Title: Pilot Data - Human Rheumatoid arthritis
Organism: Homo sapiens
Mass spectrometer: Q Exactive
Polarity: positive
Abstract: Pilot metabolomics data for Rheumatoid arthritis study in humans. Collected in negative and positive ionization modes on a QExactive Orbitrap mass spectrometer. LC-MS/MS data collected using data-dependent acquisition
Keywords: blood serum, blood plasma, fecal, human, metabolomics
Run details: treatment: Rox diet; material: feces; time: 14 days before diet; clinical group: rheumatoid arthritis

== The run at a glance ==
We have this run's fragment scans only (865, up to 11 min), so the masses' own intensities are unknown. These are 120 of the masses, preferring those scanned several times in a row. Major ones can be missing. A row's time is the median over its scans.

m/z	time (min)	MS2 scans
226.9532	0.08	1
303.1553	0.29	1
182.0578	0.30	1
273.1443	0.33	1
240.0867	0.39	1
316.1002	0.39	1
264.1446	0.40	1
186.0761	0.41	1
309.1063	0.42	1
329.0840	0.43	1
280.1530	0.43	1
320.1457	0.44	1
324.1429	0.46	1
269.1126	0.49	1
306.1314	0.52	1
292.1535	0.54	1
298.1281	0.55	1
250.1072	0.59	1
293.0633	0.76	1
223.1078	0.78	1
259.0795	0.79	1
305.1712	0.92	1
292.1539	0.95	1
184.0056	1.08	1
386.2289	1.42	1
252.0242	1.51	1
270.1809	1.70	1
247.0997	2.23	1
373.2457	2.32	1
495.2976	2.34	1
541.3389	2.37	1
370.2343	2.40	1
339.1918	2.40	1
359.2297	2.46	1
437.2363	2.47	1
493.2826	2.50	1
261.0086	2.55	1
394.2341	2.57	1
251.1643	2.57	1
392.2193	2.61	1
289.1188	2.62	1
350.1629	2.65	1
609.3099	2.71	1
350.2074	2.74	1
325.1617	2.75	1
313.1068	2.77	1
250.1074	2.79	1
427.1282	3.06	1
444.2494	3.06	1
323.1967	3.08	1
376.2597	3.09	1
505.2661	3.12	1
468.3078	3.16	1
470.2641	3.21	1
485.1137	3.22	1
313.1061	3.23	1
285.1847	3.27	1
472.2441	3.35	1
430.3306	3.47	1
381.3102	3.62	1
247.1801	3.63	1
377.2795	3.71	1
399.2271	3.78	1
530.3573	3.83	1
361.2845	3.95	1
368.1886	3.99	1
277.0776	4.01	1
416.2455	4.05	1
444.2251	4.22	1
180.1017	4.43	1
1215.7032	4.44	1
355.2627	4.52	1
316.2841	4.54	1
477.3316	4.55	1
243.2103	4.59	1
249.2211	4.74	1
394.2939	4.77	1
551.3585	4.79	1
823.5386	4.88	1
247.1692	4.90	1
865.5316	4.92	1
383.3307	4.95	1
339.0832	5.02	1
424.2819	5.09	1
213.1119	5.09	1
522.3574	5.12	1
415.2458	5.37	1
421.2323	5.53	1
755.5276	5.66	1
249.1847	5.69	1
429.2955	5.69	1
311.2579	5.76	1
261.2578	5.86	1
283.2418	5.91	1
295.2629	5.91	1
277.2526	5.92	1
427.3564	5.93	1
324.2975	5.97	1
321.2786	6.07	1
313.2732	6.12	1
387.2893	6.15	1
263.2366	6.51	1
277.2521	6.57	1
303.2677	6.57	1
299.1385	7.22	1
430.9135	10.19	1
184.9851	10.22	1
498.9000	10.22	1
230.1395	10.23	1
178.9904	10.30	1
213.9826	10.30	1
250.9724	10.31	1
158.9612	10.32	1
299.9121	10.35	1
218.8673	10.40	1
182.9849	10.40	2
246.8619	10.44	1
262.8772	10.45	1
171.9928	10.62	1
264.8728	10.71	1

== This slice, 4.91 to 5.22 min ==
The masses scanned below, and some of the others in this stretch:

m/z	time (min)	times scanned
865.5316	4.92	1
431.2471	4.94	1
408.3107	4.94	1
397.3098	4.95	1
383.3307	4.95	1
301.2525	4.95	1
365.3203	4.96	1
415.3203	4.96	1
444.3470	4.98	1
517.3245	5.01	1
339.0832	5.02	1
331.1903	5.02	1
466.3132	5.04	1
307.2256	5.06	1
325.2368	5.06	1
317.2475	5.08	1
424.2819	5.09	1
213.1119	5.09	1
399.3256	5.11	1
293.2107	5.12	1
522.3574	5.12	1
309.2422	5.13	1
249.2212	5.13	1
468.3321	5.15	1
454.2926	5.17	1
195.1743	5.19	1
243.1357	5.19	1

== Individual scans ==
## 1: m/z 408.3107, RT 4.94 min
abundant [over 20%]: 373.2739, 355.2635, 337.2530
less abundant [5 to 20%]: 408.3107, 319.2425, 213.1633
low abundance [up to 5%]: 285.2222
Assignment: [M+NH4]+ of C24H38O4; a weak lead is 7alpha-hydroxy-3-oxo-5beta-cholan-24-oate, CC(CCC(=O)O)C1CCC2C3C(O)CC4CC(=O)CCC4(C)C3CCC12C or something close to it. (p = 0.67). Class: Steroids and steroid derivatives.
Peaks: m/z 213.1633 C16H21+; m/z 319.2425 C24H31+; m/z 337.2530 C24H33O+; m/z 355.2635 C24H35O2+ (2 H2O + NH3 lost); m/z 373.2739 C24H37O3+ (H2O + NH3 lost); m/z 408.3107 C24H42NO4+ (precursor)

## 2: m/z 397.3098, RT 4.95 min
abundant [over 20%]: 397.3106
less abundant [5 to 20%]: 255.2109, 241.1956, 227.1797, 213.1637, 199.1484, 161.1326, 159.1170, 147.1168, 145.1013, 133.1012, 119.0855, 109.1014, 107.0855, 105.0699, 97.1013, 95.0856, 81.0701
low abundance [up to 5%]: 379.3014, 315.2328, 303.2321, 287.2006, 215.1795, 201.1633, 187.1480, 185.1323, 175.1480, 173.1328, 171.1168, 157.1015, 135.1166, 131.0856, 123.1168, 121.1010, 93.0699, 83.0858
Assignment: The ion is C27H41O2+. (p = 1.00). Class: Steroids and steroid derivatives.
Peaks: m/z 81.0701 C6H9+; m/z 83.0858 C6H11+; m/z 93.0699 C7H9+; m/z 95.0856 C7H11+; m/z 97.1013 C7H13+; m/z 105.0699 C8H9+; m/z 107.0855 C8H11+; m/z 109.1014 C8H13+; m/z 119.0855 C9H11+; m/z 121.1010 C9H13+; m/z 123.1168 C9H15+; m/z 131.0856 C10H11+; m/z 133.1012 C10H13+; m/z 135.1166 C10H15+; m/z 145.1013 C11H13+; m/z 147.1168 C11H15+; m/z 157.1015 C12H13+; m/z 159.1170 C12H15+; m/z 161.1326 C12H17+; m/z 171.1168 C13H15+; m/z 173.1328 C13H17+; m/z 175.1480 C13H19+; m/z 185.1323 C14H17+; m/z 187.1480 C14H19+; m/z 199.1484 C15H19+ (C12H22O2 lost); m/z 201.1633 C15H21+ (C12H20O2 lost); m/z 213.1637 C16H21+ (C11H20O2 lost); m/z 215.1795 C16H23+ (C11H18O2 lost); m/z 227.1797 C17H23+ (C10H18O2 lost); m/z 241.1956 C18H25+ (C9H16O2 lost); m/z 255.2109 C19H27+ (C8H14O2 lost); m/z 287.2006 C19H27O2+ (C8H14 lost); m/z 303.2321 C20H31O2+ (C7H10 lost); m/z 315.2328 C21H31O2+ (C6H10 lost); m/z 397.3106 C27H41O2+ (precursor)

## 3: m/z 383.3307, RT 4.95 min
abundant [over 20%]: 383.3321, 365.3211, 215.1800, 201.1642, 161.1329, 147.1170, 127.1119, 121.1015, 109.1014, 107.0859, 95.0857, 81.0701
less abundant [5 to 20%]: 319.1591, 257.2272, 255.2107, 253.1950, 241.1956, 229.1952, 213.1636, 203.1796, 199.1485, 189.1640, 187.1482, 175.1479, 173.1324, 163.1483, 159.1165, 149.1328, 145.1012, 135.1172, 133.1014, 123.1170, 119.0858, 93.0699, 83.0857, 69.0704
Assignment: The ion is C27H43O+. (p = 1.00). Class: Steroids and steroid derivatives.
Peaks: m/z 69.0704 C5H9+; m/z 81.0701 C6H9+; m/z 83.0857 C6H11+; m/z 93.0699 C7H9+; m/z 95.0857 C7H11+; m/z 107.0859 C8H11+; m/z 109.1014 C8H13+; m/z 119.0858 C9H11+; m/z 121.1015 C9H13+; m/z 123.1170 C9H15+; m/z 127.1119 C8H15O+; m/z 133.1014 C10H13+; m/z 135.1172 C10H15+; m/z 145.1012 C11H13+; m/z 147.1170 C11H15+; m/z 149.1328 C11H17+; m/z 159.1165 C12H15+; m/z 161.1329 C12H17+; m/z 163.1483 C12H19+; m/z 173.1324 C13H17+; m/z 175.1479 C13H19+; m/z 187.1482 C14H19+ (C13H24O lost); m/z 189.1640 C14H21+ (C13H22O lost); m/z 199.1485 C15H19+ (C12H24O lost); m/z 201.1642 C15H21+ (C12H22O lost); m/z 203.1796 C15H23+ (C12H20O lost); m/z 213.1636 C16H21+ (C11H22O lost); m/z 215.1800 C16H23+ (C11H20O lost); m/z 229.1952 C17H25+ (C10H18O lost); m/z 241.1956 C18H25+ (C9H18O lost); m/z 253.1950 C19H25+ (C8H18O lost); m/z 255.2107 C19H27+ (C8H16O lost); m/z 257.2272 C19H29+ (C8H14O lost); m/z 365.3211 C27H41+ (H2O lost); m/z 383.3321 C27H43O+ (precursor)
Candidates, with the chance of each: CC(C)=CCCC(C)C1CCC2C3C(O)CC4CC(O)CCC4(C)C3CC(O)C12C as [M+H-2H2O]+ 6%; 7-dehydrodesmosterol, CC(C)=CCCC(C)C1CCC2C3=CC=C4CC(O)CCC4(C)C3CCC21C as [M+H]+ 4%; none of these 90%

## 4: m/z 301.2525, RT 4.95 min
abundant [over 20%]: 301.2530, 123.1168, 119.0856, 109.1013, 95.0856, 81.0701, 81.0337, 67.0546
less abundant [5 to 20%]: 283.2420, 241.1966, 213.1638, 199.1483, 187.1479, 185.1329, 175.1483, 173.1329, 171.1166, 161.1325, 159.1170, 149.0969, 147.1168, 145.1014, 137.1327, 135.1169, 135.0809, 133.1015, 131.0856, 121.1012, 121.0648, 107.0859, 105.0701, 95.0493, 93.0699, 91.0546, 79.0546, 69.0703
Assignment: The ion is C21H33O+. (p = 0.99).
Peaks: m/z 67.0546 C5H7+; m/z 69.0703 C5H9+; m/z 79.0546 C6H7+; m/z 81.0337 C5H5O+; m/z 81.0701 C6H9+; m/z 91.0546 C7H7+; m/z 93.0699 C7H9+; m/z 95.0493 C6H7O+; m/z 95.0856 C7H11+; m/z 105.0701 C8H9+ (C13H24O lost); m/z 107.0859 C8H11+ (C13H22O lost); m/z 109.1013 C8H13+ (C13H20O lost); m/z 119.0856 C9H11+ (C12H22O lost); m/z 121.0648 C8H9O+ (C13H24 lost); m/z 121.1012 C9H13+ (C12H20O lost); m/z 123.1168 C9H15+ (C12H18O lost); m/z 131.0856 C10H11+ (C11H22O lost); m/z 133.1015 C10H13+ (C11H20O lost); m/z 135.0809 C9H11O+ (C12H22 lost); m/z 135.1169 C10H15+ (C11H18O lost); m/z 137.1327 C10H17+ (C11H16O lost); m/z 145.1014 C11H13+ (C10H20O lost); m/z 147.1168 C11H15+ (C10H18O lost); m/z 149.0969 C10H13O+ (C11H20 lost); m/z 159.1170 C12H15+ (C9H18O lost); m/z 161.1325 C12H17+ (C9H16O lost); m/z 171.1166 C13H15+ (C8H18O lost); m/z 173.1329 C13H17+ (C8H16O lost); m/z 175.1483 C13H19+ (C8H14O lost); m/z 185.1329 C14H17+ (C7H16O lost); m/z 187.1479 C14H19+ (C7H14O lost); m/z 199.1483 C15H19+ (C6H14O lost); m/z 213.1638 C16H21+ (C5H12O lost); m/z 283.2420 C21H31+ (H2O lost); m/z 301.2530 C21H33O+ (precursor)

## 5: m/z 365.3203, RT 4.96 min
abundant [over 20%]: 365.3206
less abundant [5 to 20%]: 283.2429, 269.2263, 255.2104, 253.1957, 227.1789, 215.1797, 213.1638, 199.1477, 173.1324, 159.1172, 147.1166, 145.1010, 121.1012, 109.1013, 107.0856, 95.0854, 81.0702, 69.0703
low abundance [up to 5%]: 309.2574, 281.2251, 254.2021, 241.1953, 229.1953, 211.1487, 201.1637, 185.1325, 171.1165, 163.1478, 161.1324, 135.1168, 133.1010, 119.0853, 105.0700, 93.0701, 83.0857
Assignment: The ion is C27H41+. (p = 0.99). Class: Steroids and steroid derivatives.
Peaks: m/z 69.0703 C5H9+; m/z 81.0702 C6H9+; m/z 83.0857 C6H11+; m/z 93.0701 C7H9+; m/z 95.0854 C7H11+; m/z 105.0700 C8H9+; m/z 107.0856 C8H11+; m/z 109.1013 C8H13+; m/z 119.0853 C9H11+; m/z 121.1012 C9H13+; m/z 133.1010 C10H13+; m/z 135.1168 C10H15+; m/z 145.1010 C11H13+; m/z 147.1166 C11H15+; m/z 159.1172 C12H15+; m/z 161.1324 C12H17+; m/z 163.1478 C12H19+; m/z 171.1165 C13H15+ (C14H26 lost); m/z 173.1324 C13H17+ (C14H24 lost); m/z 185.1325 C14H17+ (C13H24 lost); m/z 199.1477 C15H19+ (C12H22 lost); m/z 201.1637 C15H21+ (C12H20 lost); m/z 211.1487 C16H19+ (C11H22 lost); m/z 213.1638 C16H21+ (C11H20 lost); m/z 215.1797 C16H23+ (C11H18 lost); m/z 227.1789 C17H23+ (C10H18 lost); m/z 229.1953 C17H25+ (C10H16 lost); m/z 241.1953 C18H25+ (C9H16 lost); m/z 253.1957 C19H25+ (C8H16 lost); m/z 254.2021 C19H26+•; m/z 255.2104 C19H27+ (C8H14 lost); m/z 269.2263 C20H29+ (C7H12 lost); m/z 283.2429 C21H31+ (C6H10 lost); m/z 309.2574 C23H33+ (C4H8 lost); m/z 365.3206 C27H41+ (precursor)

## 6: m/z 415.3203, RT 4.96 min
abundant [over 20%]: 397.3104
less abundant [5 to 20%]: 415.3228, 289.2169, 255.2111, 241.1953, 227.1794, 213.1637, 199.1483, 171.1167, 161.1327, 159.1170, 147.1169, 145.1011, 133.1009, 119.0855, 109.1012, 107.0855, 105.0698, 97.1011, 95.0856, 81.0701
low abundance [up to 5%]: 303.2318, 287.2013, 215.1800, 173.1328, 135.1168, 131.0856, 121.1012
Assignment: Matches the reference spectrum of trihydroxycholestanoic acid. Formula C27H46O5, ion [M+H-2H2O]+, structure CC(CCCC(C)C1CCC2C3C(O)CC4CC(O)CCC4(C)C3CC(O)C12C)C(=O)O. Class: Steroids and steroid derivatives.
Peaks: m/z 95.0856 C7H11+; m/z 105.0698 C8H9+; m/z 107.0855 C8H11+; m/z 109.1012 C8H13+; m/z 119.0855 C9H11+; m/z 121.1012 C9H13+; m/z 131.0856 C10H11+; m/z 133.1009 C10H13+; m/z 135.1168 C10H15+; m/z 145.1011 C11H13+; m/z 147.1169 C11H15+; m/z 159.1170 C12H15+; m/z 161.1327 C12H17+; m/z 171.1167 C13H15+; m/z 173.1328 C13H17+; m/z 199.1483 C15H19+; m/z 213.1637 C16H21+; m/z 215.1800 C16H23+; m/z 227.1794 C17H23+ (C10H20O3 lost); m/z 241.1953 C18H25+ (C9H18O3 lost); m/z 255.2111 C19H27+ (C8H16O3 lost); m/z 287.2013 C19H27O2+ (C8H16O lost); m/z 289.2169 C19H29O2+ (C8H14O lost); m/z 303.2318 C20H31O2+ (C7H12O lost); m/z 397.3104 C27H41O2+ (H2O lost); m/z 415.3228 C27H43O3+ (precursor)

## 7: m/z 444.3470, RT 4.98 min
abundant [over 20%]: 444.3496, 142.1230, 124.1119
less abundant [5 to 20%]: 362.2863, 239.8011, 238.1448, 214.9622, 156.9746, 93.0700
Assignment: Ion formula probably C28H46NO3+. (p = 0.87).
Peaks: m/z 93.0700 C7H9+; m/z 124.1119 C8H14N+; m/z 142.1230 C8H16NO+; m/z 238.1448 C13H20NO3+; m/z 444.3496 C28H46NO3+ (precursor)

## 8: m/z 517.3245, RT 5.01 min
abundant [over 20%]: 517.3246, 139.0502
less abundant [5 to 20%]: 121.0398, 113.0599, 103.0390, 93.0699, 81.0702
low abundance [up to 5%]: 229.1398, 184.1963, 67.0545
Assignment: Fragments with one fitting formula: 139.0502 C6H7N2O2+, 113.0599 C6H9O2+, 103.0390 C4H7O3+, 93.0699 C7H9+, 81.0702 C6H9+. No confident formula. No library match.

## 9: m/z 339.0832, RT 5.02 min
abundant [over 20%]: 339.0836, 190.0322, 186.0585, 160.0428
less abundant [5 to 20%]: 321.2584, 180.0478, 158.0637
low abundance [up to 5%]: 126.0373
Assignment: Tentative: Pyochelin Methyl Ester (C15H18N2O3S2, [M+H]+), COC(=O)C1CSC(C2CSC(c3ccccc3O)=N2)N1C, or a close isomer. Compound class: Organic acids and derivatives > Carboxylic acids and derivatives.
Peaks: m/z 126.0373 C6H8NS+; m/z 158.0637 C7H12NOS+ (C8H7NO2S lost); m/z 160.0428 C6H10NO2S+ (C9H9NOS lost); m/z 180.0478 C9H10NOS+ (C6H9NO2S lost); m/z 186.0585 C8H12NO2S+ (C7H7NOS lost); m/z 190.0322 C10H8NOS+ (C5H11NO2S lost); m/z 339.0836 C15H19N2O3S2+ (precursor)

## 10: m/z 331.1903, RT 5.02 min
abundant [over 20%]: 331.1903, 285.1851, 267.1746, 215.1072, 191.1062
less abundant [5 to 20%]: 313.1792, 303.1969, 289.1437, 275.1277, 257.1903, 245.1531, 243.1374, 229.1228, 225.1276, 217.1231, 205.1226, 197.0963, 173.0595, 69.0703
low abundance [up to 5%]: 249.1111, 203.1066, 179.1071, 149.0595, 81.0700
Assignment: Neutral formula C20H26O4 ([M+H]+); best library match carnosol, SMILES CC(C)c1cc2c(c(O)c1O)C13CCCC(C)(C)C1CC2OC3=O. Compound class: Prenol lipids.
Peaks: m/z 173.0595 C11H9O2+ (C9H18O2 lost); m/z 191.1062 C12H15O2+ (C8H12O2 lost); m/z 197.0963 C14H13O+ (C6H14O3 lost); m/z 203.1066 C13H15O2+ (C7H12O2 lost); m/z 205.1226 C13H17O2+ (C7H10O2 lost); m/z 215.1072 C14H15O2+ (C6H12O2 lost); m/z 217.1231 C14H17O2+ (C6H10O2 lost); m/z 225.1276 C16H17O+ (C4H10O3 lost); m/z 229.1228 C15H17O2+ (C5H10O2 lost); m/z 243.1374 C16H19O2+ (C4H8O2 lost); m/z 245.1531 C16H21O2+ (C4H6O2 lost); m/z 257.1903 C18H25O+ (C2H2O3 lost); m/z 267.1746 C19H23O+ (CH2O2 + H2O lost); m/z 275.1277 C16H19O4+ (C4H8 lost); m/z 285.1851 C19H25O2+ (CH2O2 lost); m/z 289.1437 C17H21O4+ (C3H6 lost); m/z 313.1792 C20H25O3+ (H2O lost); m/z 331.1903 C20H27O4+ (precursor)

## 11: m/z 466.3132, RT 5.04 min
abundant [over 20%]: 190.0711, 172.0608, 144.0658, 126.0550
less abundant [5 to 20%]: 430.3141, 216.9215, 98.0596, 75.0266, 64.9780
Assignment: Fragments with one fitting formula: 144.0658 C6H10NO3+, 126.0550 C6H8NO2+. Ranked ion formulas (unconfirmed): C24H45NNaO6+, score 0.15. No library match.

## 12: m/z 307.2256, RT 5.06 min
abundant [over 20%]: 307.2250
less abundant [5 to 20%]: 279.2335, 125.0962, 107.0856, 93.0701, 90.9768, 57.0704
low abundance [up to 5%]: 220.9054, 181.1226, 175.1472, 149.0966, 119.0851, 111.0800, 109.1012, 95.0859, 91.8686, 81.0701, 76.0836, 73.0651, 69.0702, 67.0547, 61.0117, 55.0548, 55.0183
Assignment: Fragments with one fitting formula: 149.0966 C10H13O+, 125.0962 C8H13O+, 119.0851 C9H11+, 109.1012 C8H13+, 107.0856 C8H11+, 95.0859 C7H11+, 93.0701 C7H9+, 81.0701 C6H9+, 73.0651 C4H9O+, 69.0702 C5H9+, 67.0547 C5H7+, 57.0704 C4H9+, 55.0548 C4H7+, 55.0183 C3H3O+. No confident formula. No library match.

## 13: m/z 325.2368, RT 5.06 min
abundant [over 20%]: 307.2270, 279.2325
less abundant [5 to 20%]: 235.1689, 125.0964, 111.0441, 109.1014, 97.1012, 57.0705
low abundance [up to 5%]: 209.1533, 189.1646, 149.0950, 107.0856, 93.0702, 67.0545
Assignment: Likely formula C19H32O4 ([M+H]+, ion C19H33O4+). (p = 0.96).
Peaks: m/z 57.0705 C4H9+; m/z 67.0545 C5H7+; m/z 93.0702 C7H9+; m/z 97.1012 C7H13+; m/z 107.0856 C8H11+; m/z 109.1014 C8H13+; m/z 111.0441 C6H7O2+; m/z 125.0964 C8H13O+; m/z 189.1646 C14H21+ (C5H12O4 lost); m/z 209.1533 C13H21O2+ (C6H12O2 lost); m/z 235.1689 C15H23O2+ (C4H10O2 lost); m/z 279.2325 C18H31O2+ (CH2O2 lost); m/z 307.2270 C19H31O3+ (H2O lost)

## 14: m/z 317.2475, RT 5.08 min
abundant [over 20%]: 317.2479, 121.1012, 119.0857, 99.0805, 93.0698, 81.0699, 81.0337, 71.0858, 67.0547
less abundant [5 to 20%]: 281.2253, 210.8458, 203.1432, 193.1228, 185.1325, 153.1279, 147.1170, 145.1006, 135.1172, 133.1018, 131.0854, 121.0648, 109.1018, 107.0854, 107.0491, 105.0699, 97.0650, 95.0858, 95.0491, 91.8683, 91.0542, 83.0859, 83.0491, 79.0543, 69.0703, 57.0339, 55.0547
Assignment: The ion is C21H33O2+. (p = 0.99).
Peaks: m/z 55.0547 C4H7+; m/z 57.0339 C3H5O+; m/z 67.0547 C5H7+; m/z 69.0703 C5H9+; m/z 71.0858 C5H11+; m/z 79.0543 C6H7+; m/z 81.0337 C5H5O+; m/z 81.0699 C6H9+; m/z 83.0491 C5H7O+; m/z 83.0859 C6H11+; m/z 91.0542 C7H7+; m/z 93.0698 C7H9+; m/z 95.0491 C6H7O+; m/z 95.0858 C7H11+; m/z 97.0650 C6H9O+; m/z 99.0805 C6H11O+; m/z 105.0699 C8H9+; m/z 107.0491 C7H7O+; m/z 107.0854 C8H11+; m/z 109.1018 C8H13+; m/z 119.0857 C9H11+ (C12H22O2 lost); m/z 121.0648 C8H9O+ (C13H24O lost); m/z 121.1012 C9H13+ (C12H20O2 lost); m/z 131.0854 C10H11+ (C11H22O2 lost); m/z 133.1018 C10H13+ (C11H20O2 lost); m/z 135.1172 C10H15+ (C11H18O2 lost); m/z 145.1006 C11H13+ (C10H20O2 lost); m/z 147.1170 C11H15+ (C10H18O2 lost); m/z 153.1279 C10H17O+ (C11H16O lost); m/z 185.1325 C14H17+ (C7H16O2 lost); m/z 193.1228 C12H17O2+ (C9H16 lost); m/z 203.1432 C14H19O+ (C7H14O lost); m/z 281.2253 C21H29+ (2 H2O lost); m/z 317.2479 C21H33O2+ (precursor)
Candidates for C21H32O2 [M+H]+, with the chance of each: CCCCCC(=O)C=CC=CCCCCCCCc1ccco1 (in silico) 11%; none of these 89%

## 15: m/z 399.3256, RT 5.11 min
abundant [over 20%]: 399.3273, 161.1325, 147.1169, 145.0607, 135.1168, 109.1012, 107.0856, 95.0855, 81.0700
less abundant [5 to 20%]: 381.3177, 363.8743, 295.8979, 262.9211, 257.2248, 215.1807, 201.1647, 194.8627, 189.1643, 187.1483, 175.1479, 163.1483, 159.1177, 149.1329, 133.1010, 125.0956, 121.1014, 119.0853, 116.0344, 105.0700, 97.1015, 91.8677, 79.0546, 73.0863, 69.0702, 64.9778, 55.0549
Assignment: The ion is C27H43O2+. (p = 1.00). Class: Steroids and steroid derivatives.
Peaks: m/z 55.0549 C4H7+; m/z 69.0702 C5H9+; m/z 79.0546 C6H7+; m/z 81.0700 C6H9+; m/z 95.0855 C7H11+; m/z 97.1015 C7H13+; m/z 105.0700 C8H9+; m/z 107.0856 C8H11+; m/z 109.1012 C8H13+; m/z 119.0853 C9H11+; m/z 121.1014 C9H13+; m/z 125.0956 C8H13O+; m/z 133.1010 C10H13+; m/z 135.1168 C10H15+; m/z 147.1169 C11H15+; m/z 149.1329 C11H17+; m/z 159.1177 C12H15+; m/z 161.1325 C12H17+; m/z 163.1483 C12H19+; m/z 175.1479 C13H19+; m/z 187.1483 C14H19+; m/z 189.1643 C14H21+; m/z 201.1647 C15H21+ (C12H22O2 lost); m/z 399.3273 C27H43O2+ (precursor)
Candidates, with the chance of each: 3beta,7beta-Dihydroxy-5beta-cholestan-26-oic acid, CC(CCCC(C)C1CCC2C3C(O)CC4CC(O)CCC4(C)C3CCC12C)C(=O)O as [M+H-2H2O]+ 11%; 3-hydroxy-5-cholestenoic acid, CC(CCCC(C)C1CCC2C3CC=C4CC(O)CCC4(C)C3CCC12C)C(=O)O as [M+H-H2O]+ 10%; none of these 79%

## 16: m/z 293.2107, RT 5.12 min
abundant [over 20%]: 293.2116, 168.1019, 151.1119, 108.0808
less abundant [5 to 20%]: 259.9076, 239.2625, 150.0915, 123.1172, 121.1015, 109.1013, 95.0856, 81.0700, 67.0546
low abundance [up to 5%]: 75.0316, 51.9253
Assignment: Ion formula probably C18H29O3+. Another ion of the same compound would help confirm this.

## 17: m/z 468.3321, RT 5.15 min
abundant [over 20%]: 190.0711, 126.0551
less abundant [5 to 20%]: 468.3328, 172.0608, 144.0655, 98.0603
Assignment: Fragments with one fitting formula: 172.0608 C7H10NO4+, 144.0655 C6H10NO3+, 126.0551 C6H8NO2+, 98.0603 C5H8NO+. No confident formula. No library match.

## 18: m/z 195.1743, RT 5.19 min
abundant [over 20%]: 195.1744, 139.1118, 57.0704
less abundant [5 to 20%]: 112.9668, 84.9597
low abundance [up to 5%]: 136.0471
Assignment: Likely formula C13H22O ([M+H]+, ion C13H23O+). (p = 0.82).
Peaks: m/z 57.0704 C4H9+ (C9H14O lost); m/z 139.1118 C9H15O+ (C4H8 lost); m/z 195.1744 C13H23O+ (precursor)

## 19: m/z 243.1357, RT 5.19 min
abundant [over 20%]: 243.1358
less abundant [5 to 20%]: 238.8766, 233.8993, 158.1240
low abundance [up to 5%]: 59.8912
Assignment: Reads as inorganic or metal-containing ion. A better scan would help confirm this. (p = 0.78)

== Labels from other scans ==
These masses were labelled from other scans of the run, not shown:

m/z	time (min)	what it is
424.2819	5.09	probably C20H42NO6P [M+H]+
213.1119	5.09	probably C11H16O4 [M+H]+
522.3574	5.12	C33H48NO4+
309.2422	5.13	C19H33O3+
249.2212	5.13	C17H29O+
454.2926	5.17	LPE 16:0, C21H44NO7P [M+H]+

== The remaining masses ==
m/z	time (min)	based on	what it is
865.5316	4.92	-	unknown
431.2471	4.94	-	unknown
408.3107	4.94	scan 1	tentatively 7alpha-hydroxy-3-oxo-5beta-cholan-24-oate or an isomer, C24H38O4 [M+NH4]+
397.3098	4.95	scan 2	C27H41O2+
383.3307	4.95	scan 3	C27H43O+
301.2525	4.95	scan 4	C21H33O+
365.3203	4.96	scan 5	C27H41+
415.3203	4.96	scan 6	putatively trihydroxycholestanoic acid, C27H46O5 [M+H-2H2O]+
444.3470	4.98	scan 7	tentatively C28H46NO3+
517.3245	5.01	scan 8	unknown
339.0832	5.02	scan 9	tentatively Pyochelin Methyl Ester or an isomer, C15H18N2O3S2 [M+H]+
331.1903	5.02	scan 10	putatively carnosol, C20H26O4 [M+H]+
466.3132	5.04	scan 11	unknown
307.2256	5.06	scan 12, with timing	probably [M+H-H2O]+ of the molecule that gives 325.2368 (C19H32O4)
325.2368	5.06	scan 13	probably C19H32O4 [M+H]+
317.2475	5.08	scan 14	C21H33O2+
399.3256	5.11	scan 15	C27H43O2+
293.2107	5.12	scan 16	tentatively C18H29O3+
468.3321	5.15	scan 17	unknown
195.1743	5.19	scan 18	probably C13H22O [M+H]+
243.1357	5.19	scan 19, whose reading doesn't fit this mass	unknown

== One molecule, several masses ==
- At 5.06 min, 2 masses probably come from one molecule, C19H32O4: 325.2368 [M+H]+ and 307.2256 [M+H-H2O]+.